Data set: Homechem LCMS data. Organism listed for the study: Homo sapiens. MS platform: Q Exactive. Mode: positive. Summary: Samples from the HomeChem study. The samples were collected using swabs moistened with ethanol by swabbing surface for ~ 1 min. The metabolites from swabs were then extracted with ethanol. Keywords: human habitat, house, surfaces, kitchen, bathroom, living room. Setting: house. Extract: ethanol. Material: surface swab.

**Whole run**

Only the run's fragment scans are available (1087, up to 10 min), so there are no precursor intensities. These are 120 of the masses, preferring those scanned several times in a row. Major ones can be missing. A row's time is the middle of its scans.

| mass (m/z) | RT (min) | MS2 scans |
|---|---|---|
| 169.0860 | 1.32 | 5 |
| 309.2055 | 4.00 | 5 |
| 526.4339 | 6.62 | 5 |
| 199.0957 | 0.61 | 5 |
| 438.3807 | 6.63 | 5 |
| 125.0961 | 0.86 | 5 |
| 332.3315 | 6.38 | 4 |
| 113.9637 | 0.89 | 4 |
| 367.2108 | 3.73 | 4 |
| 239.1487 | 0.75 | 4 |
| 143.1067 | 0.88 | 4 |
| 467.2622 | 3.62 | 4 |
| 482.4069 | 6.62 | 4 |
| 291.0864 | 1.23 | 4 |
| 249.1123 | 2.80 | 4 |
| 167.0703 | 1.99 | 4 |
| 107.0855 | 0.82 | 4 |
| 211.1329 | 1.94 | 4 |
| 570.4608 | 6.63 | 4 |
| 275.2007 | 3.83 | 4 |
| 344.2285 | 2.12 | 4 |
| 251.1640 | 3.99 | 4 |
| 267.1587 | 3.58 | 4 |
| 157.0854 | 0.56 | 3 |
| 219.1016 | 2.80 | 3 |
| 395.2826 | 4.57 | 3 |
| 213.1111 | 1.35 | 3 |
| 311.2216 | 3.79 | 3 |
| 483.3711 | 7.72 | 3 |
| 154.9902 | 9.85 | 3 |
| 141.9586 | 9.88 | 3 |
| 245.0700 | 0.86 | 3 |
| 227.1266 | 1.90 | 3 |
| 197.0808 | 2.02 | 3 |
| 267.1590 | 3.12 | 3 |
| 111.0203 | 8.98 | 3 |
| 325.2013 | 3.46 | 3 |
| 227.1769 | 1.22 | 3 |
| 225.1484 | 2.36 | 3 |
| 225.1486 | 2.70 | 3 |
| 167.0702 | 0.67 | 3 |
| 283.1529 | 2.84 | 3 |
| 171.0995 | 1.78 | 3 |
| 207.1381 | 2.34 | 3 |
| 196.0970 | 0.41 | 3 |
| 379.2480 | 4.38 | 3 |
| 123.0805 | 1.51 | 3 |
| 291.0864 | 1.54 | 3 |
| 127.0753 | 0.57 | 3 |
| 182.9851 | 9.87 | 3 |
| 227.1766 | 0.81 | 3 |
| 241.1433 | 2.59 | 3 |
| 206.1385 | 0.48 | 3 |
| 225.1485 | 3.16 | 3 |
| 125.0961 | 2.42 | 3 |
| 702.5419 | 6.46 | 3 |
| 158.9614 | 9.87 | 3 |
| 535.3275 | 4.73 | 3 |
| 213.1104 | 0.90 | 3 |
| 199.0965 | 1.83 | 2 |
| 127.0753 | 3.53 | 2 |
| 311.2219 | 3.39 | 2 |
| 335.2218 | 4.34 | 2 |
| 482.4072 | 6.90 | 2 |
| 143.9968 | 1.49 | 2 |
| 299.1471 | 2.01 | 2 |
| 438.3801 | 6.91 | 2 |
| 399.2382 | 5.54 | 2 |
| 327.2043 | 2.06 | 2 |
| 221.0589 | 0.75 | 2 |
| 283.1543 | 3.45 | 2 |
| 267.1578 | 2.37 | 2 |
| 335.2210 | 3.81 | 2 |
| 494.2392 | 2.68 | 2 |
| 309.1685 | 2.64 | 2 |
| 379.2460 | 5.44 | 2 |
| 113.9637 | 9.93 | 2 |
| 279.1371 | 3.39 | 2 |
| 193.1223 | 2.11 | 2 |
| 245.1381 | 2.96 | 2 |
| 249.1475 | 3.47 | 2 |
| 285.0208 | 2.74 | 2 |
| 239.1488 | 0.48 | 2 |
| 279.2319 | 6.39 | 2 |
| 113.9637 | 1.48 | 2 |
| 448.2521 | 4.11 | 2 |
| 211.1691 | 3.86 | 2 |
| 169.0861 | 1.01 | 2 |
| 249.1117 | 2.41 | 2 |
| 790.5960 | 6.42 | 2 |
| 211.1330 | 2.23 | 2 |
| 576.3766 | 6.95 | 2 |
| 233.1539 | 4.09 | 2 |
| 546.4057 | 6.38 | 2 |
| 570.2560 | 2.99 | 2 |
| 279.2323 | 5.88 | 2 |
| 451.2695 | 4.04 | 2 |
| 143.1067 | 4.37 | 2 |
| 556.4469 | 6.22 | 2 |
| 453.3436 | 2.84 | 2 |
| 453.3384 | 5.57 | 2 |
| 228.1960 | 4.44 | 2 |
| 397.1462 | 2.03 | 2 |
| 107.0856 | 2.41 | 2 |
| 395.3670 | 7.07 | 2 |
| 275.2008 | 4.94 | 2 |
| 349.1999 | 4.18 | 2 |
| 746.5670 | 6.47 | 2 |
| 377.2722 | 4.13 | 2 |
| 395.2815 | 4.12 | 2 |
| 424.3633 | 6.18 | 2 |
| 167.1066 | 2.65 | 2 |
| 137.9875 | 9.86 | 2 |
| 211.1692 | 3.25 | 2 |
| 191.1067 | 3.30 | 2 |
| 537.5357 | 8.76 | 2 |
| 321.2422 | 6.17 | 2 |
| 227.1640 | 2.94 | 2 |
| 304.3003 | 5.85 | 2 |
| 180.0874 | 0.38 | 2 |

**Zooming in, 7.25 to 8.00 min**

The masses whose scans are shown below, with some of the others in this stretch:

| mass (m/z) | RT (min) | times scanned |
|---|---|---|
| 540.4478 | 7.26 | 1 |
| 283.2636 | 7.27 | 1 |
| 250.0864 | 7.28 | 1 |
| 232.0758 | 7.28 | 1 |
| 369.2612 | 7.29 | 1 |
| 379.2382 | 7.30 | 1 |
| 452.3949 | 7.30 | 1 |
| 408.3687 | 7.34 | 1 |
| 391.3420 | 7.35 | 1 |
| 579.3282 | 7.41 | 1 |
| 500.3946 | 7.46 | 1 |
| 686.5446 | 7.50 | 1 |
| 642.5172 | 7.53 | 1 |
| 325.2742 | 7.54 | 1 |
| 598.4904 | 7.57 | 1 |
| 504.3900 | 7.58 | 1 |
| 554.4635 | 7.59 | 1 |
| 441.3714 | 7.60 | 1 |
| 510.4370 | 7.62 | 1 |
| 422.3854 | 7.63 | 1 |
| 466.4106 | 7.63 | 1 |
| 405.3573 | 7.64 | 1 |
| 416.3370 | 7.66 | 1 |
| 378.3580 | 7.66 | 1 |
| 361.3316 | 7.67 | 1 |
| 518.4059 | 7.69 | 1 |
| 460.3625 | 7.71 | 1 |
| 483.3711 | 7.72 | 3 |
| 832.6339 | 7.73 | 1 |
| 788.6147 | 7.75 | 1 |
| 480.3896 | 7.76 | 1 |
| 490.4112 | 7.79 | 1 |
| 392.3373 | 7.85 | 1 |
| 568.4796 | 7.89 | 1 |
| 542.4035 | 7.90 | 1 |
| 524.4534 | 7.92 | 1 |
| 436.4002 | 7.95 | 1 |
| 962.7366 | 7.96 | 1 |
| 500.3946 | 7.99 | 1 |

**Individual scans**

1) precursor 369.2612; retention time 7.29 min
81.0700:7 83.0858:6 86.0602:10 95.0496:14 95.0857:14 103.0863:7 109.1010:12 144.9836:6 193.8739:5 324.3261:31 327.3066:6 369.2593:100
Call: The ion is C19H38NaO5+. This ion alone may not settle the call.

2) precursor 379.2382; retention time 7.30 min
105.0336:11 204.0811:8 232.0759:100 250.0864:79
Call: C24H27NO2, seen as [M+NH4]+; assigned to Octocrylene, CCCCC(CC)COC(=O)C(C#N)=C(c1ccccc1)c1ccccc1.

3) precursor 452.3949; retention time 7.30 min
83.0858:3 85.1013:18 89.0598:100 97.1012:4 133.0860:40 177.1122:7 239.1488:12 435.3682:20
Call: Tentatively CCCCCCCCCCCCCCOCCOCCOCCOCCOCCO or a related isomer (C24H50O6, [M+NH4]+). Likely class: Organooxygen compounds.
Fragment ions: m/z 435.3682 C24H51O6+ loss of NH3; m/z 239.1488 C10H23O6+; m/z 85.1013 C6H13+

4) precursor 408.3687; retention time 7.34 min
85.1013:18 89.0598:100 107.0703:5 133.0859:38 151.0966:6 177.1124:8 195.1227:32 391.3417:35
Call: Tentatively 2-[2-[2-(2-tetradecoxyethoxy)ethoxy]ethoxy]ethanol, CCCCCCCCCCCCCCOCCOCCOCCOCCO or a related isomer (C22H46O5, [M+NH4]+). Likely class: Organooxygen compounds.
Fragment ions: m/z 391.3417 C22H47O5+ loss of NH3; m/z 195.1227 C8H19O5+; m/z 151.0966 C6H15O4+; m/z 107.0703 C4H11O3+; m/z 85.1013 C6H13+

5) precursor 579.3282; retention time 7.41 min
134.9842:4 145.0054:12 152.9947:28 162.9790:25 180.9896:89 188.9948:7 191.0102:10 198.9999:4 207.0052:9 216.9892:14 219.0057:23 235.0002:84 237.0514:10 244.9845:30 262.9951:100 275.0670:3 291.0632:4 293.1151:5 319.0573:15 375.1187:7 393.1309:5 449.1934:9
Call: Ion formula probably C28H52O10P+.
Fragment ions: m/z 449.1934 C20H34O9P+ loss of C8H18O; m/z 393.1309 C16H26O9P+ loss of C12H26O; m/z 293.1151 C12H22O6P+; m/z 262.9951 C8H8O8P+; m/z 244.9845 C8H6O7P+; m/z 237.0514 C8H14O6P+; m/z 235.0002 C7H8O7P+; m/z 219.0057 C7H8O6P+; m/z 216.9892 C7H6O6P+; m/z 207.0052 C6H8O6P+; m/z 198.9999 C4H8O7P+; m/z 191.0102 C6H8O5P+; m/z 188.9948 C6H6O5P+; m/z 180.9896 C4H6O6P+; m/z 162.9790 C4H4O5P+; m/z 152.9947 C3H6O5P+; m/z 145.0054 C5H6O3P+

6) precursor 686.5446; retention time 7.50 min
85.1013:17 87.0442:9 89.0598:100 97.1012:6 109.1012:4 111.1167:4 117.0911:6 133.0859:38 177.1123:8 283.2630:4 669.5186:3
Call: Tentatively CCCCCCCCCCCCCCCOCCOCCOCCOCCOCCOCCOCCOCCOCCOCCO or a related isomer (C35H72O11, [M+NH4]+). Likely class: Organooxygen compounds.
Fragment ions: m/z 177.1123 C8H17O4+; m/z 133.0859 C6H13O3+; m/z 117.0911 C6H13O2+; m/z 97.1012 C7H13+; m/z 89.0598 C4H9O2+; m/z 87.0442 C4H7O2+; m/z 85.1013 C6H13+

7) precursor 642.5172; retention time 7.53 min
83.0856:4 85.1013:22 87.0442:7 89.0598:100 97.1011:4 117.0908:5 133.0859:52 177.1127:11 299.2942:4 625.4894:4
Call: Tentatively CCCCCCCCCCCCCCCOCCOCCOCCOCCOCCOCCOCCOCCOCCO or a related isomer (C33H68O10, [M+NH4]+). Likely class: Organooxygen compounds.
Fragment ions: m/z 299.2942 C19H39O2+; m/z 177.1127 C8H17O4+; m/z 133.0859 C6H13O3+; m/z 117.0908 C6H13O2+; m/z 89.0598 C4H9O2+; m/z 87.0442 C4H7O2+; m/z 85.1013 C6H13+; m/z 83.0856 C6H11+

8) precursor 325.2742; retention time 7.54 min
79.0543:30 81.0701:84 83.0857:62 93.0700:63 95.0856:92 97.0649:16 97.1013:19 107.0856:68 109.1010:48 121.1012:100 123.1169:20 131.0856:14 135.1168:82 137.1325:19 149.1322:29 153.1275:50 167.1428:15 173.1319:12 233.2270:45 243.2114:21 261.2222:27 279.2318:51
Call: Ion C20H37O3+, likely [M+H]+ of C20H36O3; structure open.
Fragment ions: m/z 279.2318 C18H31O2+ loss of C2H6O; m/z 261.2222 C18H29O+; m/z 243.2114 C18H27+; m/z 233.2270 C17H29+ loss of C3H8O3; m/z 173.1319 C13H17+; m/z 167.1428 C11H19O+ loss of C9H18O2; m/z 153.1275 C10H17O+ loss of C10H20O2; m/z 149.1322 C11H17+ loss of C9H20O3; m/z 137.1325 C10H17+ loss of C10H20O3; m/z 135.1168 C10H15+ loss of C10H22O3; m/z 131.0856 C10H11+; m/z 123.1169 C9H15+; m/z 121.1012 C9H13+; m/z 109.1010 C8H13+; m/z 107.0856 C8H11+; m/z 97.1013 C7H13+; m/z 97.0649 C6H9O+; m/z 95.0856 C7H11+; m/z 93.0700 C7H9+; m/z 83.0857 C6H11+; m/z 81.0701 C6H9+; m/z 79.0543 C6H7+

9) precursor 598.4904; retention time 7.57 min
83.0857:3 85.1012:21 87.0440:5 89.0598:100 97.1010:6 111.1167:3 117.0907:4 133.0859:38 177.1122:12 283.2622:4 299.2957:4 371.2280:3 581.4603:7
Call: Tentatively CCCCCCCCCCCCCCCOCCOCCOCCOCCOCCOCCOCCOCCO or a related isomer (C31H64O9, [M+NH4]+). Likely class: Organooxygen compounds.
Fragment ions: m/z 581.4603 C31H65O9+ loss of NH3; m/z 283.2622 C18H35O2+; m/z 117.0907 C6H13O2+; m/z 97.1010 C7H13+; m/z 87.0440 C4H7O2+; m/z 85.1012 C6H13+

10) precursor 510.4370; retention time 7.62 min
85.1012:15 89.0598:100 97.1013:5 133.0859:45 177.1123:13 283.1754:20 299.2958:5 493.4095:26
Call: Tentatively CCCCCCCCCCCCCCCOCCOCCOCCOCCOCCOCCO or a related isomer (C27H56O7, [M+NH4]+). Likely class: Organooxygen compounds.
Fragment ions: m/z 493.4095 C27H57O7+ loss of NH3; m/z 283.1754 C12H27O7+; m/z 97.1013 C7H13+; m/z 85.1012 C6H13+

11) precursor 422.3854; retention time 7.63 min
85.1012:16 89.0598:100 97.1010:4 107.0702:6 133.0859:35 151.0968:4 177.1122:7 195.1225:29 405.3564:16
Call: Tentatively 2-[2-[2-(2-pentadecoxyethoxy)ethoxy]ethoxy]ethanol, CCCCCCCCCCCCCCCOCCOCCOCCOCCO or a related isomer (C23H48O5, [M+NH4]+). Likely class: Organooxygen compounds.
Fragment ions: m/z 405.3564 C23H49O5+ loss of NH3; m/z 195.1225 C8H19O5+; m/z 151.0968 C6H15O4+; m/z 107.0702 C4H11O3+; m/z 85.1012 C6H13+

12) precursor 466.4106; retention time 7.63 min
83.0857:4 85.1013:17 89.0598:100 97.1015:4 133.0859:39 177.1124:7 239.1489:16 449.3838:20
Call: Tentatively CCCCCCCCCCCCCCCOCCOCCOCCOCCOCCO or a related isomer (C25H52O6, [M+NH4]+). Likely class: Organooxygen compounds.
Fragment ions: m/z 449.3838 C25H53O6+ loss of NH3; m/z 239.1489 C10H23O6+; m/z 97.1015 C7H13+; m/z 85.1013 C6H13+; m/z 83.0857 C6H11+

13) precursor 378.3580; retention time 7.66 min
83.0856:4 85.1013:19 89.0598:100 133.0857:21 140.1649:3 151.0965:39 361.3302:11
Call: Tentatively 2-[2-(2-pentadecoxyethoxy)ethoxy]ethanol, CCCCCCCCCCCCCCCOCCOCCOCCO or a related isomer (C21H44O4, [M+NH4]+). Likely class: Organooxygen compounds.
Fragment ions: m/z 361.3302 C21H45O4+ loss of NH3; m/z 151.0965 C6H15O4+; m/z 85.1013 C6H13+

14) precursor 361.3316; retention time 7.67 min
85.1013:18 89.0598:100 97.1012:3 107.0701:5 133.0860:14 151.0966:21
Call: Appears at about the same time as scan 13, and together they fit one molecule, C21H44O4, as [M+NH4]+ there and [M+H]+ here. Likely 2-[2-(2-pentadecoxyethoxy)ethoxy]ethanol, CCCCCCCCCCCCCCCOCCOCCOCCO or a close isomer (C21H44O4, [M+H]+). Likely class: Organooxygen compounds.
Fragment ions: m/z 151.0966 C6H15O4+; m/z 107.0701 C4H11O3+; m/z 85.1013 C6H13+

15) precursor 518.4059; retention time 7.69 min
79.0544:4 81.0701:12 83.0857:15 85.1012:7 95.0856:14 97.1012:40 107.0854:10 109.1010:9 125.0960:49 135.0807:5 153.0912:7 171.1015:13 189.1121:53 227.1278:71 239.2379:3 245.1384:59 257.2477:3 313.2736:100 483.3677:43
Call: Ion formula probably C28H56NO7+.
Fragment ions: m/z 483.3677 C28H51O6+ loss of H2O + NH3; m/z 313.2736 C19H37O3+; m/z 245.1384 C12H21O5+; m/z 227.1278 C12H19O4+; m/z 189.1121 C9H17O4+; m/z 171.1015 C9H15O3+; m/z 153.0912 C9H13O2+; m/z 135.0807 C9H11O+; m/z 125.0960 C8H13O+; m/z 109.1010 C8H13+; m/z 107.0854 C8H11+; m/z 97.1012 C7H13+; m/z 95.0856 C7H11+; m/z 85.1012 C6H13+; m/z 83.0857 C6H11+; m/z 81.0701 C6H9+; m/z 79.0544 C6H7+

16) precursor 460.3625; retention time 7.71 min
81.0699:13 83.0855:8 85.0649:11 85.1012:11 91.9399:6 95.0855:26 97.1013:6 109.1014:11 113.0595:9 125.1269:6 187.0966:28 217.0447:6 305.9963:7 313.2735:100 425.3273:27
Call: Ion formula probably C25H50NO6+.
Fragment ions: m/z 425.3273 C25H45O5+ loss of H2O + NH3; m/z 313.2735 C19H37O3+ loss of C6H13NO3; m/z 187.0966 C9H15O4+; m/z 113.0595 C6H9O2+; m/z 109.1014 C8H13+; m/z 97.1013 C7H13+; m/z 95.0855 C7H11+; m/z 85.1012 C6H13+; m/z 85.0649 C5H9O+; m/z 83.0855 C6H11+; m/z 81.0699 C6H9+

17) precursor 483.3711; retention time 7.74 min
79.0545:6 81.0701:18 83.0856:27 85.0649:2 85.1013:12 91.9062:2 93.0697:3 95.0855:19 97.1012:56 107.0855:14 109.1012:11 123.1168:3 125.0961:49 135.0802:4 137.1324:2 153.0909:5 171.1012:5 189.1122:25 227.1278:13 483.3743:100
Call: Low-mass fragments fit 135.0802 C9H11O+, 125.0961 C8H13O+, 123.1168 C9H15+, 109.1012 C8H13+, 107.0855 C8H11+, 97.1012 C7H13+, 95.0855 C7H11+, 93.0697 C7H9+, 85.1013 C6H13+, 83.0856 C6H11+, 81.0701 C6H9+, 79.0545 C6H7+.

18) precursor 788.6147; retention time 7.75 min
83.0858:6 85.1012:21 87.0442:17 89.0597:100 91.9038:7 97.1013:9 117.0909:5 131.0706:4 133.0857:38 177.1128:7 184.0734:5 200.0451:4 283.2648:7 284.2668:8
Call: Low-mass fragments fit 133.0857 C6H13O3+, 117.0909 C6H13O2+, 97.1013 C7H13+, 89.0597 C4H9O2+, 87.0442 C4H7O2+, 85.1012 C6H13+, 83.0858 C6H11+. Commonly read as 133.0857 (polyethylene glycol unit), 89.0597 (polyethylene glycol unit), though other structures fit.

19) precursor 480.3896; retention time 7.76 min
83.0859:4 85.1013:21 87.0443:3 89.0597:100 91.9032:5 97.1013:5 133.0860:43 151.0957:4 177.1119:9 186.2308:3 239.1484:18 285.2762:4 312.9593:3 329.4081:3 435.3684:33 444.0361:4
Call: Ion formula probably C25H54NO7+.
Fragment ions: m/z 435.3684 C24H51O6+ loss of CH3NO; m/z 239.1484 C10H23O6+; m/z 151.0957 C6H15O4+; m/z 97.1013 C7H13+; m/z 85.1013 C6H13+

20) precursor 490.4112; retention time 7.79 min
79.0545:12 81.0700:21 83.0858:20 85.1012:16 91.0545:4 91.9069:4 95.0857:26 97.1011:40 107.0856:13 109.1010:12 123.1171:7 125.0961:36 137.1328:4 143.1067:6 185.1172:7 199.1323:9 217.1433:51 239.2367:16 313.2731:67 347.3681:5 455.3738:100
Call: Ion formula probably C27H56NO6+.
Fragment ions: m/z 455.3738 C27H51O5+ loss of H2O + NH3; m/z 347.3681 C25H47+; m/z 313.2731 C19H37O3+ loss of C8H19NO3; m/z 239.2367 C16H31O+; m/z 217.1433 C11H21O4+; m/z 199.1323 C11H19O3+; m/z 185.1172 C10H17O3+; m/z 143.1067 C8H15O2+; m/z 137.1328 C10H17+; m/z 125.0961 C8H13O+; m/z 123.1171 C9H15+; m/z 109.1010 C8H13+; m/z 107.0856 C8H11+; m/z 97.1011 C7H13+; m/z 95.0857 C7H11+; m/z 85.1012 C6H13+; m/z 83.0858 C6H11+; m/z 81.0700 C6H9+; m/z 79.0545 C6H7+

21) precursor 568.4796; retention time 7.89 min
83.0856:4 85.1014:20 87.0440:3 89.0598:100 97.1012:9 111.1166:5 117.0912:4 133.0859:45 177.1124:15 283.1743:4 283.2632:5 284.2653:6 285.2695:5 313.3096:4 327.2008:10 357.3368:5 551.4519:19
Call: Tentatively CCCCCCCCCCCCCCCCOCCOCCOCCOCCOCCOCCOCCO or a related isomer (C30H62O8, [M+NH4]+).
Fragment ions: m/z 551.4519 C30H63O8+ loss of NH3; m/z 327.2008 C14H31O8+; m/z 283.2632 C18H35O2+; m/z 283.1743 C12H27O7+; m/z 111.1166 C8H15+; m/z 97.1012 C7H13+; m/z 85.1014 C6H13+

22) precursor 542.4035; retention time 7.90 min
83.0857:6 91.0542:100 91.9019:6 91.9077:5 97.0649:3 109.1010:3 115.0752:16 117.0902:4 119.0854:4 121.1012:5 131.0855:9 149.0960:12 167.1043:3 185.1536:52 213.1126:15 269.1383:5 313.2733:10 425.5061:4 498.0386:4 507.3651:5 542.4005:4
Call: Low-mass fragments fit 149.0960 C10H13O+, 131.0855 C10H11+, 121.1012 C9H13+, 115.0752 C6H11O2+, 91.0542 C7H7+, 83.0857 C6H11+. Commonly read as 91.0542 (benzyl or tropylium), though other structures fit. Tentative formulas, best first: C30H56NO7+, score 0.12.

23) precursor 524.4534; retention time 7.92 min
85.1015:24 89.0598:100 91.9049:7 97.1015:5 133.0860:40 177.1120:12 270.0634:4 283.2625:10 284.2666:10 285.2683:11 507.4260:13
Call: Tentatively CCCCCCCCCCCCCCCCOCCOCCOCCOCCOCCOCCO or a related isomer (C28H58O7, [M+NH4]+). Likely class: Organooxygen compounds.
Fragment ions: m/z 507.4260 C28H59O7+ loss of NH3; m/z 283.2625 C18H35O2+; m/z 97.1015 C7H13+; m/z 85.1015 C6H13+

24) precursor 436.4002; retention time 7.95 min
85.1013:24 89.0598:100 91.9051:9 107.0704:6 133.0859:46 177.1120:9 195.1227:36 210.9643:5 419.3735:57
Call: Likely 2-[2-[2-(2-hexadecoxyethoxy)ethoxy]ethoxy]ethanol, CCCCCCCCCCCCCCCCOCCOCCOCCOCCO or a close isomer (C24H50O5, [M+NH4]+).
Fragment ions: m/z 419.3735 C24H51O5+ loss of NH3; m/z 195.1227 C8H19O5+; m/z 107.0704 C4H11O3+; m/z 85.1013 C6H13+

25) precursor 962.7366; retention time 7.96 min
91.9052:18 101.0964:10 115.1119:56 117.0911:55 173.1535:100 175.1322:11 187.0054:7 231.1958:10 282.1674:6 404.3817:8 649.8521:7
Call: Ion formula probably C49H104NO16+.
Ranked candidates for C49H100O16 [M+NH4]+: 13% CCCCOCC(C)OCC(C)OCC(C)OCC(C)OCC(C)OCC(C)OCC(C)OCC(C)OCC(C)OCC(C)OCC(C)OCC(C)OCC(C)OCC(C)OCC(C)O (in silico); 87% something else
Fragment ions: m/z 231.1958 C13H27O3+; m/z 175.1322 C9H19O3+; m/z 173.1535 C10H21O2+; m/z 117.0911 C6H13O2+; m/z 115.1119 C7H15O+; m/z 101.0964 C6H13O+

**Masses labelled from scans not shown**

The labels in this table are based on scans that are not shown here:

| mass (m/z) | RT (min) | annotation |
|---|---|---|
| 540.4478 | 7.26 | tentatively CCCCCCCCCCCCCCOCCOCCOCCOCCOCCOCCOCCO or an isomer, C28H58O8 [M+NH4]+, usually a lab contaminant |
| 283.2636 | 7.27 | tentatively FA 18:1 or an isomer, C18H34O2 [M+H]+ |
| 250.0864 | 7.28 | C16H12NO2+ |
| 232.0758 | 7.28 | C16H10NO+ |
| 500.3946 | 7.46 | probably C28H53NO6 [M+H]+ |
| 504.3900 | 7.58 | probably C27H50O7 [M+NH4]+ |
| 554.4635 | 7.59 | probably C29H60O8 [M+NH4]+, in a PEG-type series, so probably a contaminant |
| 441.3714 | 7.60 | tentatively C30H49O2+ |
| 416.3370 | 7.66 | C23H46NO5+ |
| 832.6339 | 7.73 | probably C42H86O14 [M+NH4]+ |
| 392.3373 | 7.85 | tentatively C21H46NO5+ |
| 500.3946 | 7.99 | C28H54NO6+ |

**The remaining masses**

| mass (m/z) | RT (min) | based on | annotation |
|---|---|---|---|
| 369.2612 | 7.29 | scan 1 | probably C19H38NaO5+ |
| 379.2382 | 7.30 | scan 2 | likely Octocrylene, C24H27NO2 [M+NH4]+, usually a lab contaminant |
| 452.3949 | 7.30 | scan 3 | tentatively CCCCCCCCCCCCCCOCCOCCOCCOCCOCCO or an isomer, C24H50O6 [M+NH4]+, usually a lab contaminant |
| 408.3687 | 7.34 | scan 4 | tentatively 2-[2-[2-(2-tetradecoxyethoxy)ethoxy]ethoxy]ethanol or an isomer, C22H46O5 [M+NH4]+, usually a lab contaminant |
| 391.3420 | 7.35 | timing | probably [M+H]+ of the molecule that gives 408.3687 (C22H46O5), usually a lab contaminant |
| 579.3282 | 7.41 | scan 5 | tentatively C28H52O10P+ |
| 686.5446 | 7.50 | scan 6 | tentatively CCCCCCCCCCCCCCCOCCOCCOCCOCCOCCOCCOCCOCCOCCOCCO or an isomer, C35H72O11 [M+NH4]+, usually a lab contaminant |
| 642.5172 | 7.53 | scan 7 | tentatively CCCCCCCCCCCCCCCOCCOCCOCCOCCOCCOCCOCCOCCOCCO or an isomer, C33H68O10 [M+NH4]+, usually a lab contaminant |
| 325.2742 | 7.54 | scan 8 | probably C20H36O3 [M+H]+ |
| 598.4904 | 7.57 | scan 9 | tentatively CCCCCCCCCCCCCCCOCCOCCOCCOCCOCCOCCOCCOCCO or an isomer, C31H64O9 [M+NH4]+, usually a lab contaminant |
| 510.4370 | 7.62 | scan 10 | tentatively CCCCCCCCCCCCCCCOCCOCCOCCOCCOCCOCCO or an isomer, C27H56O7 [M+NH4]+, usually a lab contaminant |
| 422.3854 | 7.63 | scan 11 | tentatively 2-[2-[2-(2-pentadecoxyethoxy)ethoxy]ethoxy]ethanol or an isomer, C23H48O5 [M+NH4]+, usually a lab contaminant |
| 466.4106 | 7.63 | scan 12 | tentatively CCCCCCCCCCCCCCCOCCOCCOCCOCCOCCO or an isomer, C25H52O6 [M+NH4]+, usually a lab contaminant |
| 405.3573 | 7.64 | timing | probably [M+H]+ of the molecule that gives 422.3854 (C23H48O5), usually a lab contaminant |
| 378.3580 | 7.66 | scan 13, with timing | probably [M+NH4]+ of the molecule that gives 361.3316 (likely 2-[2-(2-pentadecoxyethoxy)ethoxy]ethanol or an isomer), usually a lab contaminant |
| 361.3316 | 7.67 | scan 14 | likely 2-[2-(2-pentadecoxyethoxy)ethoxy]ethanol or an isomer, C21H44O4 [M+H]+, usually a lab contaminant |
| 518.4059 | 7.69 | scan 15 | tentatively C28H56NO7+ |
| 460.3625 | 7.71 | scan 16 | tentatively C25H50NO6+ |
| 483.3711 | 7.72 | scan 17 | not assigned |
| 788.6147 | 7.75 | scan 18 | not assigned |
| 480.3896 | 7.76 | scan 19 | tentatively C25H54NO7+ |
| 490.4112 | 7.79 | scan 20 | tentatively C27H56NO6+ |
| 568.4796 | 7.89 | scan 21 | tentatively CCCCCCCCCCCCCCCCOCCOCCOCCOCCOCCOCCOCCO or an isomer, C30H62O8 [M+NH4]+, usually a lab contaminant |
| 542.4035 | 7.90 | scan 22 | not assigned |
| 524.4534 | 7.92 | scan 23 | tentatively CCCCCCCCCCCCCCCCOCCOCCOCCOCCOCCOCCO or an isomer, C28H58O7 [M+NH4]+, usually a lab contaminant |
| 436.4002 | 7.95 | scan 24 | likely 2-[2-[2-(2-hexadecoxyethoxy)ethoxy]ethoxy]ethanol or an isomer, C24H50O5 [M+NH4]+, usually a lab contaminant |
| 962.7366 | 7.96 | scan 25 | tentatively C49H104NO16+ |

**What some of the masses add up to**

- At 7.34 min, 2 masses probably come from one molecule, tentatively 2-[2-[2-(2-tetradecoxyethoxy)ethoxy]ethoxy]ethanol or an isomer (C22H46O5), usually a lab contaminant: 408.3687 [M+NH4]+ and 391.3420 [M+H]+.
- At 7.63 min, 2 masses probably come from one molecule, tentatively 2-[2-[2-(2-pentadecoxyethoxy)ethoxy]ethoxy]ethanol or an isomer (C23H48O5), usually a lab contaminant: 422.3854 [M+NH4]+ and 405.3573 [M+H]+.
- At 7.67 min, 2 masses probably come from one molecule, likely 2-[2-(2-pentadecoxyethoxy)ethoxy]ethanol or an isomer (C21H44O4), usually a lab contaminant: 361.3316 [M+H]+ and 378.3580 [M+NH4]+.